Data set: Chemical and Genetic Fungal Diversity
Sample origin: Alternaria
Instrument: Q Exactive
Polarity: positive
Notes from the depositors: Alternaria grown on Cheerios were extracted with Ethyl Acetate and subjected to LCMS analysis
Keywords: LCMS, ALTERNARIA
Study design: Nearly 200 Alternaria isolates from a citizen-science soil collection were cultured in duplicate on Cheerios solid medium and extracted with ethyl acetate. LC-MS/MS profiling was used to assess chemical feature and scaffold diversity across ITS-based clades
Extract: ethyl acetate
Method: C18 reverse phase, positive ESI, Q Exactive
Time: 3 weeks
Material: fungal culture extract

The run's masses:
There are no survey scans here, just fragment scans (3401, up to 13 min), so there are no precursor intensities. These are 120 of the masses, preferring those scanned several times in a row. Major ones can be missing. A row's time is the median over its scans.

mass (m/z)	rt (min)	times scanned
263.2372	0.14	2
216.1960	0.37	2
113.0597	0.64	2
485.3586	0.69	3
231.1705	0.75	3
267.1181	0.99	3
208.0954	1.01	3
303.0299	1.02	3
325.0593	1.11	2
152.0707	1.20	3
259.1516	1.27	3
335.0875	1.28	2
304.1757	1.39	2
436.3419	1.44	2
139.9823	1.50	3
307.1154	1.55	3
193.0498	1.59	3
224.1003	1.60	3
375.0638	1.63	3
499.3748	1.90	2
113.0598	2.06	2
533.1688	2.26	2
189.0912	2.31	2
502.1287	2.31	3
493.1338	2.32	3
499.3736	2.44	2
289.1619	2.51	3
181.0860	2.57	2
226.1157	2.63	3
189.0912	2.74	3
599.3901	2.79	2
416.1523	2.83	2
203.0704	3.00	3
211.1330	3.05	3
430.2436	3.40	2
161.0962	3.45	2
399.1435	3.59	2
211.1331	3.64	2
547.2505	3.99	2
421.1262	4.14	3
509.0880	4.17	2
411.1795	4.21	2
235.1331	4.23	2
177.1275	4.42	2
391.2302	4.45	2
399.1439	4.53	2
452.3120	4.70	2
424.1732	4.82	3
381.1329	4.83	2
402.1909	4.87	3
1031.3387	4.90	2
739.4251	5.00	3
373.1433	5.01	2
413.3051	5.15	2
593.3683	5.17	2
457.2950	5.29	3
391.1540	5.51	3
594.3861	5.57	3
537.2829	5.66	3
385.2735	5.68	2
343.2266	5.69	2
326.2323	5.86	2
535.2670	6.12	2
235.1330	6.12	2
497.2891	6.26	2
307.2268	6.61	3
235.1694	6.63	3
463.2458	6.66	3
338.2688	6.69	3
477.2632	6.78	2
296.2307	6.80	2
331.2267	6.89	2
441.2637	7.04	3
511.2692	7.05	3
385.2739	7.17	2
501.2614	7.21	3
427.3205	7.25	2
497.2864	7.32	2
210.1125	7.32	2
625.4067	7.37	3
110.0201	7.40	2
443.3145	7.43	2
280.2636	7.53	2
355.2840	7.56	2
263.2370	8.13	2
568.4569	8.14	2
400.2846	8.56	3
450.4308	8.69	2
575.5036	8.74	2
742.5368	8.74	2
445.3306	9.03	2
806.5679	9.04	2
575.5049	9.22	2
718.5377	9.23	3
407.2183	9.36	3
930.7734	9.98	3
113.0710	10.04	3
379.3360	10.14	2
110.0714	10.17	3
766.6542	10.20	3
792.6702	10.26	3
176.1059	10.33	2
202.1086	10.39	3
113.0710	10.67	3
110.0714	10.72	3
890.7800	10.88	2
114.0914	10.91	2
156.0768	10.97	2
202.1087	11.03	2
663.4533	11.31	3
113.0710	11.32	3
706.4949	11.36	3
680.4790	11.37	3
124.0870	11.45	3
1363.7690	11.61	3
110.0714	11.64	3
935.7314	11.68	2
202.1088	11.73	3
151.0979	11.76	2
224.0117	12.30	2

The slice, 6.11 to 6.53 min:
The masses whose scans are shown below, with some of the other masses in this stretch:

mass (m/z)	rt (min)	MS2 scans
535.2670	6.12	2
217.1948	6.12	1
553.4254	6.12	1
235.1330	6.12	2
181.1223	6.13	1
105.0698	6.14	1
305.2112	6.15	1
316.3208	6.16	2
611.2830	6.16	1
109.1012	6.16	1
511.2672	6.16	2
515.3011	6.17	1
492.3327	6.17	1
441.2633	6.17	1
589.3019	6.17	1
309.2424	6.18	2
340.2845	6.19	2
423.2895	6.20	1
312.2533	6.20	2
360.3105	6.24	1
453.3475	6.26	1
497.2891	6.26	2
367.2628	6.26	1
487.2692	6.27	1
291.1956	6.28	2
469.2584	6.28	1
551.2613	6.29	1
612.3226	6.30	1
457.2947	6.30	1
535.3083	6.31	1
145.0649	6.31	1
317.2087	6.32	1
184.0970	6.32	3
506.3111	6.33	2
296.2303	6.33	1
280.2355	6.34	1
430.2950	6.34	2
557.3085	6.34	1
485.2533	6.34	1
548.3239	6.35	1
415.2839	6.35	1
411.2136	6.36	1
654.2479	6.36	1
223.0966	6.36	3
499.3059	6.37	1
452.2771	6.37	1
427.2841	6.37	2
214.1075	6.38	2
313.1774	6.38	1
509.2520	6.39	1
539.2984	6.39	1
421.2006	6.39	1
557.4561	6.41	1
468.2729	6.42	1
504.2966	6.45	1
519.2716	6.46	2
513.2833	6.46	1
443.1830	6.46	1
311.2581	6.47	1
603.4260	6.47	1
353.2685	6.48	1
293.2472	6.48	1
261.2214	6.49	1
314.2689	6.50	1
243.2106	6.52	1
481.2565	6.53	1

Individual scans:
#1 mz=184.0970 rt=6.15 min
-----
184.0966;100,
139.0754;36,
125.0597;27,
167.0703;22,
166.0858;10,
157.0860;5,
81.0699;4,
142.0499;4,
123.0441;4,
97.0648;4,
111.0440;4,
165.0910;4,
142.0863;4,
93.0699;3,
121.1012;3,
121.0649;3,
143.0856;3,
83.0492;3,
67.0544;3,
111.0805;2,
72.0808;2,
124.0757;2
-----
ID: Composition C9H14NO3+; not identified further. Confidence 1.00.
Peak formulas, by exact mass:
67.0544 = C5H7+
72.0808 = C4H10N+
81.0699 = C6H9+
83.0492 = C5H7O+
93.0699 = C7H9+
97.0648 = C6H9O+
111.0440 = C6H7O2+
111.0805 = C7H11O+
121.0649 = C8H9O+
123.0441 = C7H7O2+
124.0757 = C7H10NO+
125.0597 = C7H9O2+
139.0754 = C8H11O2+
142.0499 = C6H8NO3+
142.0863 = C7H12NO2+
157.0860 = C8H13O3+
166.0858 = C9H12NO2+
167.0703 = C9H11O3+
184.0966 = precursor

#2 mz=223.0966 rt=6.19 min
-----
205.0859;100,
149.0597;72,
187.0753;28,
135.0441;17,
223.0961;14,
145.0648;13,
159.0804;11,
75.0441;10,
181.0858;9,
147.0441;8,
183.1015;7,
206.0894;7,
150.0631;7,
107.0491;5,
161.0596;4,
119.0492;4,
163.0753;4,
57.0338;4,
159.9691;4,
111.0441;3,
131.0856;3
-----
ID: Likely formula C12H14O4 ([M+H]+, ion C12H15O4+). Confidence 0.99.
Peak formulas, by exact mass:
75.0441 = C3H7O2+
107.0491 = C7H7O+
119.0492 = C8H7O+
135.0441 = C8H7O2+
145.0648 = C10H9O+
147.0441 = C9H7O2+
149.0597 = C9H9O2+
159.0804 = C11H11O+
161.0596 = C10H9O2+
181.0858 = C10H13O3+
187.0753 = C12H11O2+
205.0859 = C12H13O3+
223.0961 = precursor

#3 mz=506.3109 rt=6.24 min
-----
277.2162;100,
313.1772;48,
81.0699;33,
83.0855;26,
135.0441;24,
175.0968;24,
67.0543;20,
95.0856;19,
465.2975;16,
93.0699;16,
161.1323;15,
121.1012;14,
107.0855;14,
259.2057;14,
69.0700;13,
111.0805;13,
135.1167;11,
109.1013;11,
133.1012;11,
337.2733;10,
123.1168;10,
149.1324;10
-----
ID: Likely formula C28H40O7 ([M+NH4]+, ion C28H44NO7+). Confidence 0.79.
Peak formulas, by exact mass:
67.0543 = C5H7+
69.0700 = C5H9+
81.0699 = C6H9+
83.0855 = C6H11+
93.0699 = C7H9+
95.0856 = C7H11+
107.0855 = C8H11+
109.1013 = C8H13+
111.0805 = C7H11O+
121.1012 = C9H13+
123.1168 = C9H15+
133.1012 = C10H13+
135.0441 = C8H7O2+
135.1167 = C10H15+
149.1324 = C11H17+
161.1323 = C12H17+
175.0968 = C8H15O4+
259.2057 = C18H27O+
277.2162 = C18H29O2+
337.2733 = C21H37O3+

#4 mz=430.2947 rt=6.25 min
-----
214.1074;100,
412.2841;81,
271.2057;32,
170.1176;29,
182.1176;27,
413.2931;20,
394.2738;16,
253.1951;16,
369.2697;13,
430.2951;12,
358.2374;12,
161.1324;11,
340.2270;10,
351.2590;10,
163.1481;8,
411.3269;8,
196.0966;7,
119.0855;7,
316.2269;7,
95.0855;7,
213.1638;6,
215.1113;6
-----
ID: [M+H]+ of C26H39NO4; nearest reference c1(C(=O)C2C3C(C)CC(C)CC3C=CC2C2(C)OC2C)c(O)c(C(C)CC)n(C)c1O, or a close isomer.
Peak formulas, by exact mass:
95.0855 = C7H11+
119.0855 = C9H11+
161.1324 = C12H17+
163.1481 = C12H19+
170.1176 = C9H16NO2+
182.1176 = C10H16NO2+
196.0966 = C10H14NO3+
213.1638 = C16H21+
214.1074 = C10H16NO4+
316.2269 = C20H30NO2+
340.2270 = C22H30NO2+
358.2374 = C22H32NO3+
394.2738 = C26H36NO2+
412.2841 = C26H38NO3+
430.2951 = precursor

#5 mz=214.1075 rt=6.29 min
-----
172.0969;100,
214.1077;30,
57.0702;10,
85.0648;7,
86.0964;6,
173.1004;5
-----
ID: Composition C10H16NO4+; not identified further. Confidence 1.00.
Peak formulas, by exact mass:
57.0702 = C4H9+
85.0648 = C5H9O+
86.0964 = C5H12N+
172.0969 = C8H14NO3+
214.1077 = precursor

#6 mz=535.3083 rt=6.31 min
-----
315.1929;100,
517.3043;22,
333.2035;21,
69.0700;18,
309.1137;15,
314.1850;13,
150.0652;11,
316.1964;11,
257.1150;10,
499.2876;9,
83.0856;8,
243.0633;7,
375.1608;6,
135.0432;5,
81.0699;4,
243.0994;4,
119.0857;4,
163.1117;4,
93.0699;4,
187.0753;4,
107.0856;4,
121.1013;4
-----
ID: Low-mass fragments fit 83.0856 C6H11+, 69.0700 C5H9+. Formula: undetermined. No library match.

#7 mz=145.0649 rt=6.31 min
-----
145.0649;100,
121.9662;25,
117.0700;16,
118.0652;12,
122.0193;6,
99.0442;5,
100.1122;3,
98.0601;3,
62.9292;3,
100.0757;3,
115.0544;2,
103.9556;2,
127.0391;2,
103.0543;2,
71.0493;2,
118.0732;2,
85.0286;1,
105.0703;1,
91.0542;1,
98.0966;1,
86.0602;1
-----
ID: Composition C10H9O+; not identified further.

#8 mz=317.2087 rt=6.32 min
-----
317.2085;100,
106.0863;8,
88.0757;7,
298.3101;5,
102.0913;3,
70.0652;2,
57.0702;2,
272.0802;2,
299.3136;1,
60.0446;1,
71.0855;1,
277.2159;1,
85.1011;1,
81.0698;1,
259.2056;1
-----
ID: Low-mass fragments fit 106.0863 C4H12NO2+, 102.0913 C5H12NO+, 88.0757 C4H10NO+, 85.1011 C6H13+, 81.0698 C6H9+, 71.0855 C5H11+, 70.0652 C4H8N+, 60.0446 C2H6NO+, 57.0702 C4H9+. Commonly read as 70.0652 (proline immonium), though other structures fit. Formula: undetermined. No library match.

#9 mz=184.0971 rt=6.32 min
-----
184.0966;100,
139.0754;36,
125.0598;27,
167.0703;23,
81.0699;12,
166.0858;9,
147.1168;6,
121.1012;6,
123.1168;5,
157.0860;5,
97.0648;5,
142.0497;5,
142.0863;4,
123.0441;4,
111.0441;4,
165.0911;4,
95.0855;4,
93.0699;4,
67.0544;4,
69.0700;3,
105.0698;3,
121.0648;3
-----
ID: Composition C9H14NO3+; not identified further. Confidence 1.00.
Peak formulas, by exact mass:
67.0544 = C5H7+
69.0700 = C5H9+
81.0699 = C6H9+
93.0699 = C7H9+
95.0855 = C7H11+
97.0648 = C6H9O+
105.0698 = C8H9+
111.0441 = C6H7O2+
121.0648 = C8H9O+
123.0441 = C7H7O2+
125.0598 = C7H9O2+
139.0754 = C8H11O2+
142.0497 = C6H8NO3+
142.0863 = C7H12NO2+
157.0860 = C8H13O3+
166.0858 = C9H12NO2+
167.0703 = C9H11O3+
184.0966 = precursor

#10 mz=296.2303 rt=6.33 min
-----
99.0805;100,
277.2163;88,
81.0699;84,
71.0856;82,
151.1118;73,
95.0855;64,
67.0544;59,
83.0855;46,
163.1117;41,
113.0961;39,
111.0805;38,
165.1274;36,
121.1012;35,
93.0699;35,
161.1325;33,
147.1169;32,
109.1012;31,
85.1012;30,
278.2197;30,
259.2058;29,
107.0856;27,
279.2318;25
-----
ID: Likely formula C18H30O3 ([M+H]+, ion C18H31O3+). What was isolated is the M+1 isotope of that ion. Confidence 0.87.

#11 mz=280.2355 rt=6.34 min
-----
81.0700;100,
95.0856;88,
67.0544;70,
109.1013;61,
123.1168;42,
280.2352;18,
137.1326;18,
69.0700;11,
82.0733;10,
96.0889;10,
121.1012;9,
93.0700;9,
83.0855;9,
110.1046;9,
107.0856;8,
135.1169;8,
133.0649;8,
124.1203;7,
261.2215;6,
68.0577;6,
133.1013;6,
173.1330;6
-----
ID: Composition C18H31O2+; not identified further. Confidence 0.95. Likely class: Fatty Acyls. What was isolated is the M+1 isotope of that ion.

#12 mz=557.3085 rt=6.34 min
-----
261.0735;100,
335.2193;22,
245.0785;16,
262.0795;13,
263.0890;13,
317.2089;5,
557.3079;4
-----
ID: Ion formula probably C30H46NaO8+. Another ion of the same compound would help confirm this. Confidence 0.69.
Peak formulas, by exact mass:
245.0785 = C12H14NaO4+
261.0735 = C12H14NaO5+
263.0890 = C12H16NaO5+
317.2089 = C18H30NaO3+
335.2193 = C18H32NaO4+
557.3079 = precursor

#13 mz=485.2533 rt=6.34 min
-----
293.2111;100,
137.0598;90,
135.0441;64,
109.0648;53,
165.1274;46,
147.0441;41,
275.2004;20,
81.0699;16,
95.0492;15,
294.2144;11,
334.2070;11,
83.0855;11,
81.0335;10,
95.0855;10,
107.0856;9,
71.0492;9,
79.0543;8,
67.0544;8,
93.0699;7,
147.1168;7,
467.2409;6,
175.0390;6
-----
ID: Ion formula probably C28H37O7+. Confidence 0.82.
Peak formulas, by exact mass:
67.0544 = C5H7+
71.0492 = C4H7O+
79.0543 = C6H7+
81.0335 = C5H5O+
81.0699 = C6H9+
83.0855 = C6H11+
93.0699 = C7H9+
95.0492 = C6H7O+
95.0855 = C7H11+
107.0856 = C8H11+
109.0648 = C7H9O+
135.0441 = C8H7O2+
137.0598 = C8H9O2+
147.0441 = C9H7O2+
147.1168 = C11H15+
165.1274 = C11H17O+
175.0390 = C10H7O3+
275.2004 = C18H27O2+
293.2111 = C18H29O3+

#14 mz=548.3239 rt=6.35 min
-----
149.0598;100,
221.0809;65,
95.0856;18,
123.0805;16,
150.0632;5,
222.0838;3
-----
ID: Low-mass fragments fit 123.0805 C8H11O+, 95.0856 C7H11+. Formula: undetermined. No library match.

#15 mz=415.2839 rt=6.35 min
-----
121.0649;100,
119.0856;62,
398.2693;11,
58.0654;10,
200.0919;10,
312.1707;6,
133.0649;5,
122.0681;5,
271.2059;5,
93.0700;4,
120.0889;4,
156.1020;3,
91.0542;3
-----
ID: Likely formula C26H38O4 ([M+H]+, ion C26H39O4+). Confidence 0.82.
Peak formulas, by exact mass:
119.0856 = C9H11+
121.0649 = C8H9O+
133.0649 = C9H9O+
271.2059 = C19H27O+

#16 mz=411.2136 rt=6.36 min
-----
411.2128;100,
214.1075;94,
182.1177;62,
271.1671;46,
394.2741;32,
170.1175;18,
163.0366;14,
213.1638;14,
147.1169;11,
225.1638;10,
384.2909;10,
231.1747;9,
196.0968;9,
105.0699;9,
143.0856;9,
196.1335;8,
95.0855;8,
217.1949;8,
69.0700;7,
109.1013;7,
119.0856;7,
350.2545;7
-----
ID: Ion formula probably C23H32NaO5+. Some main peaks are unassigned, so the spectrum may be mixed.

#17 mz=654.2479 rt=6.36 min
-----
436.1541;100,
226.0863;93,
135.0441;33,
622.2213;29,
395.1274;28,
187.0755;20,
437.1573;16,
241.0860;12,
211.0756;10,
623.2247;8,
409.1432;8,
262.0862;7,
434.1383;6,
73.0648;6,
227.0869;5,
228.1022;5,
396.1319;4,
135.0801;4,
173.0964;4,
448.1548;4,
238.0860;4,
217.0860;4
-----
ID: Mass differences fit CH4O to 622.2213. Low-mass fragments fit 73.0648 C4H9O+. Tentative formulas, best first: C33H40N3O9S+, score 0.12. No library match.

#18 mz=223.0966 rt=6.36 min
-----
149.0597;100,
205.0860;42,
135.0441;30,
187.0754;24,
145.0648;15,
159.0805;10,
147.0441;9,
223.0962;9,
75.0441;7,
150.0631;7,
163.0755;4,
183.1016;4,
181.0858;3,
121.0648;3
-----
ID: Composition C12H15O4+; not identified further. Confidence 1.00.
Peak formulas, by exact mass:
75.0441 = C3H7O2+
135.0441 = C8H7O2+
145.0648 = C10H9O+
147.0441 = C9H7O2+
149.0597 = C9H9O2+
159.0805 = C11H11O+
187.0754 = C12H11O2+
205.0860 = C12H13O3+
223.0962 = precursor

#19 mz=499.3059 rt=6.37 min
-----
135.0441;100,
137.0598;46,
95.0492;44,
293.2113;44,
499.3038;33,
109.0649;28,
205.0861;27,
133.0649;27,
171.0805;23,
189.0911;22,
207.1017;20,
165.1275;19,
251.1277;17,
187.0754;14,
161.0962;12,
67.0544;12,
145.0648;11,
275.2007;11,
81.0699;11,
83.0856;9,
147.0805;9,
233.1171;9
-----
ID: Ion formula probably C30H43O6+. Confidence 0.78.
Peak formulas, by exact mass:
67.0544 = C5H7+
81.0699 = C6H9+
83.0856 = C6H11+
95.0492 = C6H7O+
109.0649 = C7H9O+
133.0649 = C9H9O+
135.0441 = C8H7O2+
137.0598 = C8H9O2+
145.0648 = C10H9O+
147.0805 = C10H11O+
161.0962 = C11H13O+
165.1275 = C11H17O+
171.0805 = C12H11O+
187.0754 = C12H11O2+
189.0911 = C12H13O2+
205.0861 = C12H13O3+
207.1017 = C12H15O3+
233.1171 = C14H17O3+
251.1277 = C14H19O4+
275.2007 = C18H27O2+
293.2113 = C18H29O3+
499.3038 = precursor

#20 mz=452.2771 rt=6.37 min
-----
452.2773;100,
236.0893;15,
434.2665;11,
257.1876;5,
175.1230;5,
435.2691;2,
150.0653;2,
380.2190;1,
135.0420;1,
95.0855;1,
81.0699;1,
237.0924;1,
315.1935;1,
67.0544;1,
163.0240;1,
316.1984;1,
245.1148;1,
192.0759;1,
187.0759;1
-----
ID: Likely Antibiotic PF 1052, CCC(C)C1C(=O)C(=C(O)C2C3C(C)CC(C)CC3C=CC2C2(C)OC2C)C(=O)N1C or a close isomer (C26H39NO4, [M+Na]+). Confidence 0.81.
Peak formulas, by exact mass:
67.0544 = C5H7+
81.0699 = C6H9+
95.0855 = C7H11+
135.0420 = C6H8NaO2+
236.0893 = C10H15NNaO4+
245.1148 = C13H18NaO3+
257.1876 = C16H26NaO+
315.1935 = C18H28NaO3+
380.2190 = C22H31NNaO3+
434.2665 = C26H37NNaO3+
452.2773 = precursor
Ranked candidates for C26H39NO4 [M+Na]+:
Antibiotic PF 1052, CCC(C)C1C(=O)C(=C(O)C2C3C(C)CC(C)CC3C=CC2C2(C)OC2C)C(=O)N1C 0.42
CC1=CC2CC(C)CC(C)C2C(C(=O)C2=C(O)C(C(C)C)N(C)C2=O)C1C1(C)OC1C 0.05
Trichobotrysin A, CCC(C)C1C(=O)C(=C(O)C2C3C(C)CCCC3C=C(C)C2C2(C)OC2C)C(=O)N1C 0.03
none of these 0.50

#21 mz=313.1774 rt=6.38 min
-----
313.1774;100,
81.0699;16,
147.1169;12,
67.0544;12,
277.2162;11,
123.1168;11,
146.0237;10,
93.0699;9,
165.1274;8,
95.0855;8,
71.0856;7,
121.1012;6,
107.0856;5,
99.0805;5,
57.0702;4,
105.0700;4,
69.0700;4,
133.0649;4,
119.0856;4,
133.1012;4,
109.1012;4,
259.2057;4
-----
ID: Likely formula C18H26O3 ([M+Na]+, ion C18H26NaO3+). A better scan would help confirm this. Confidence 0.75.
Peak formulas, by exact mass:
57.0702 = C4H9+
67.0544 = C5H7+
69.0700 = C5H9+
71.0856 = C5H11+
81.0699 = C6H9+
93.0699 = C7H9+
95.0855 = C7H11+
99.0805 = C6H11O+
105.0700 = C8H9+
107.0856 = C8H11+
109.1012 = C8H13+
119.0856 = C9H11+
121.1012 = C9H13+
123.1168 = C9H15+
133.0649 = C9H9O+
133.1012 = C10H13+
147.1169 = C11H15+
165.1274 = C11H17O+
313.1774 = precursor

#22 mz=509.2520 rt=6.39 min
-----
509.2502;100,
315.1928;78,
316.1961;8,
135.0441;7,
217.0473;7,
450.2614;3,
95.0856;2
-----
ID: Likely formula C28H38O7 ([M+Na]+, ion C28H38NaO7+). Confidence 0.76.
Peak formulas, by exact mass:
135.0441 = C8H7O2+
217.0473 = C10H10NaO4+
315.1928 = C18H28NaO3+
509.2502 = precursor

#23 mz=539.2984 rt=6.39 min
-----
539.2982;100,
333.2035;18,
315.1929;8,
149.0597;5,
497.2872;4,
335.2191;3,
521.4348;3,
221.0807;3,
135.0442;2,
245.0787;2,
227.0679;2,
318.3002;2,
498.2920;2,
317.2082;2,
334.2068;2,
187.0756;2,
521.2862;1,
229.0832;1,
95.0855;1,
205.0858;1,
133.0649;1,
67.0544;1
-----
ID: Ion formula probably C30H44NaO7+. A better scan would help confirm this. Confidence 0.81.
Peak formulas, by exact mass:
67.0544 = C5H7+
95.0855 = C7H11+
133.0649 = C9H9O+
135.0442 = C8H7O2+
149.0597 = C9H9O2+
187.0756 = C12H11O2+
205.0858 = C12H13O3+
221.0807 = C12H13O4+
227.0679 = C12H12NaO3+
229.0832 = C12H14NaO3+
245.0787 = C12H14NaO4+
315.1929 = C18H28NaO3+
317.2082 = C18H30NaO3+
333.2035 = C18H30NaO4+
335.2191 = C18H32NaO4+
497.2872 = C28H42NaO6+
521.2862 = C30H42NaO6+
539.2982 = precursor

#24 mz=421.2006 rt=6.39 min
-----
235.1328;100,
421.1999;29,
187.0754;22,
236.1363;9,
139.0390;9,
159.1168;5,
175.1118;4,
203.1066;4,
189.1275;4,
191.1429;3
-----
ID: Tentative formulas, best first: C26H29O5+, score 0.83; C18H33N2O7S+, score 0.15. If C26H29O5+: fragments: 235.1328 C14H19O3+, 203.1066 C13H15O2+, 187.0754 C12H11O2+, 175.1118 C12H15O+, 159.1168 C12H15+, 139.0390 C7H7O3+. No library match.

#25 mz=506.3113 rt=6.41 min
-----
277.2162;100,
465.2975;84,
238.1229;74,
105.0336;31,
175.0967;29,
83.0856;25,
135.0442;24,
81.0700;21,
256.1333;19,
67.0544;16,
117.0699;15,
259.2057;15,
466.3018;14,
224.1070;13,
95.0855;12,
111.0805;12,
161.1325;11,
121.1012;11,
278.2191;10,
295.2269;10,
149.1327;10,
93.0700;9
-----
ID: Ion formula probably C28H44NO7+. Confidence 0.80.
Peak formulas, by exact mass:
67.0544 = C5H7+
81.0700 = C6H9+
83.0856 = C6H11+
93.0700 = C7H9+
95.0855 = C7H11+
105.0336 = C7H5O+
111.0805 = C7H11O+
117.0699 = C9H9+
121.1012 = C9H13+
135.0442 = C8H7O2+
149.1327 = C11H17+
161.1325 = C12H17+
175.0967 = C8H15O4+
224.1070 = C15H14NO+
238.1229 = C16H16NO+
256.1333 = C16H18NO2+
259.2057 = C18H27O+
277.2162 = C18H29O2+
295.2269 = C18H31O3+

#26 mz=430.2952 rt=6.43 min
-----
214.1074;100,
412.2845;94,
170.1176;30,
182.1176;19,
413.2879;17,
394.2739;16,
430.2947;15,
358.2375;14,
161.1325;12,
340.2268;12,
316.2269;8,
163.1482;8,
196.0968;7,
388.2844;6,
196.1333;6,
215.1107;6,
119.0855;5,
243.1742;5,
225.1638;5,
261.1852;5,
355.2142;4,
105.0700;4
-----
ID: [M+H]+ of C26H39NO4; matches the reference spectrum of CCC(C)c1c(O)c(C(=O)C2C3C(C)CC(C)CC3C=CC2C2(C)OC2C)c(O)n1C. Regioisomers cannot be ruled out by MS2.
Peak formulas, by exact mass:
105.0700 = C8H9+
119.0855 = C9H11+
161.1325 = C12H17+
163.1482 = C12H19+
170.1176 = C9H16NO2+ (*c1c(O)c(C(C)CC)n(C)c1O)
182.1176 = C10H16NO2+
196.0968 = C10H14NO3+ (*C(=O)c1c(O)c(C(C)CC)n(C)c1O)
196.1333 = C11H18NO2+
214.1074 = C10H16NO4+
225.1638 = C17H21+
243.1742 = C17H23O+
261.1852 = C17H25O2+ (*C(=O)C1C2C(C)CC(C)CC2C=CC1C1(C)OC1C)
316.2269 = C20H30NO2+
340.2268 = C22H30NO2+
358.2375 = C22H32NO3+ (*C1C=CC2CC(C)CC(C)C2C1C(=O)c1c(O)c(C(C)CC)n(C)c1O)
388.2844 = C24H38NO3+
394.2739 = C26H36NO2+
412.2845 = C26H38NO3+
430.2947 = precursor

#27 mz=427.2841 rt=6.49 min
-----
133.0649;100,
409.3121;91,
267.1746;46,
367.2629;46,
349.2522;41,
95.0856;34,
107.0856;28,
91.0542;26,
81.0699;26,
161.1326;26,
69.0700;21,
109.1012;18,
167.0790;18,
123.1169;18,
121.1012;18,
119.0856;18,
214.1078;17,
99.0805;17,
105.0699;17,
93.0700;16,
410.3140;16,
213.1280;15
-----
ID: Ion formula probably C27H39O4+. Confidence 0.79.
Peak formulas, by exact mass:
69.0700 = C5H9+
81.0699 = C6H9+
91.0542 = C7H7+
93.0700 = C7H9+
95.0856 = C7H11+
99.0805 = C6H11O+
105.0699 = C8H9+
107.0856 = C8H11+
109.1012 = C8H13+
119.0856 = C9H11+
121.1012 = C9H13+
123.1169 = C9H15+
133.0649 = C9H9O+
161.1326 = C12H17+
213.1280 = C15H17O+
267.1746 = C19H23O+
349.2522 = C25H33O+
367.2629 = C25H35O2+

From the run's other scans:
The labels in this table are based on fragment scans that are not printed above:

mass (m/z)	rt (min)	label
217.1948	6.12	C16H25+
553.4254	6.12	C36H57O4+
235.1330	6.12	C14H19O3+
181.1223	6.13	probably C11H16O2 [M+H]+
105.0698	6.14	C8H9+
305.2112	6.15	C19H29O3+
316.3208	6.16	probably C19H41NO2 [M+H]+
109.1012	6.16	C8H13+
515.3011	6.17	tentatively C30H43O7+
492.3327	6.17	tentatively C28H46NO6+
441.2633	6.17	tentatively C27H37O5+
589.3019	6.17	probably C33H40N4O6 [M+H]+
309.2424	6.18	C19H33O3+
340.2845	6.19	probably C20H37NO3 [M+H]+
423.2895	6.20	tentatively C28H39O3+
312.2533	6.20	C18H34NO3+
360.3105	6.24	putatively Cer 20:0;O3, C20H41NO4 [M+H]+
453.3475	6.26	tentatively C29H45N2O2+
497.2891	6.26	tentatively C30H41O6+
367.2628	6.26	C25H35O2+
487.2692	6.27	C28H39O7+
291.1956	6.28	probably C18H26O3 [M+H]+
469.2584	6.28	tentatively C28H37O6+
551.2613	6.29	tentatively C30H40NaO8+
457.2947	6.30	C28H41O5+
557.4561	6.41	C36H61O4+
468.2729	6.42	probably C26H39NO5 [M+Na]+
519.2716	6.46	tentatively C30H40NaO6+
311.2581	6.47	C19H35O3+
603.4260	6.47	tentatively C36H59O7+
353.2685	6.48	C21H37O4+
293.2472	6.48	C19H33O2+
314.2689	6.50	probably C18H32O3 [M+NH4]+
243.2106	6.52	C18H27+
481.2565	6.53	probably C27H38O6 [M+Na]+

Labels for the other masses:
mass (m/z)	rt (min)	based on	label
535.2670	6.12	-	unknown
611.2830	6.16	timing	probably [M+Na]+ of the molecule that gives 589.3019 (C33H40N4O6)
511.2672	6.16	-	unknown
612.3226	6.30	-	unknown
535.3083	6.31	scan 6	unknown
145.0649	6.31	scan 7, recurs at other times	probably C10H9O+ (perhaps background, or a peak's tail)
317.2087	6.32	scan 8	unknown
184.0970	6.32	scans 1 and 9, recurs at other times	C9H14NO3+ (perhaps background, or a peak's tail)
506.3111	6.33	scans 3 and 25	probably C28H40O7 [M+NH4]+
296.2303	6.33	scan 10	perhaps an isotope peak of C18H31O3+
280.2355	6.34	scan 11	perhaps an isotope peak of C18H31O2+
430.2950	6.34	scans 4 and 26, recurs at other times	putatively CCC(C)c1c(O)c(C(=O)C2C3C(C)CC(C)CC3C=CC2C2(C)OC2C)c(O)n1C, C26H39NO4 [M+H]+ (perhaps background, or a peak's tail)
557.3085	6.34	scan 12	tentatively C30H46NaO8+
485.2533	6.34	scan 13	tentatively C28H37O7+
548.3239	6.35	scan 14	unknown
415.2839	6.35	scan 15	probably C26H38O4 [M+H]+
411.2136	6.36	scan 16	tentatively C23H32NaO5+ (the spectrum may be mixed)
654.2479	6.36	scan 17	unknown
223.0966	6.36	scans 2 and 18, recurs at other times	probably C12H14O4 [M+H]+ (perhaps background, or a peak's tail)
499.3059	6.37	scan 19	tentatively C30H43O6+
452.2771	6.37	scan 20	likely Antibiotic PF 1052 or an isomer, C26H39NO4 [M+Na]+
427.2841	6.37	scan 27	tentatively C27H39O4+
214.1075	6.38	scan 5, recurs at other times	C10H16NO4+ (perhaps background, or a peak's tail)
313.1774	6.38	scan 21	probably C18H26O3 [M+Na]+
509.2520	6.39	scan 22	probably C28H38O7 [M+Na]+
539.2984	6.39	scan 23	tentatively C30H44NaO7+
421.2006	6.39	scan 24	unknown
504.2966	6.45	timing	probably [M+NH4]+ of the molecule that gives 509.2520 (C28H38O7)
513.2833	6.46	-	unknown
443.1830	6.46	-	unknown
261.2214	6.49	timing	probably [M+H-2H2O]+ of the molecule that gives 314.2689 (C18H32O3)

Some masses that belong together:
- At 6.17 min, 2 masses probably come from one molecule, C33H40N4O6: 589.3019 [M+H]+ and 611.2830 [M+Na]+.
- At 6.39 min, 2 masses probably come from one molecule, C28H38O7: 509.2520 [M+Na]+ and 504.2966 [M+NH4]+.
- At 6.50 min, 2 masses probably come from one molecule, C18H32O3: 314.2689 [M+NH4]+ and 261.2214 [M+H-2H2O]+.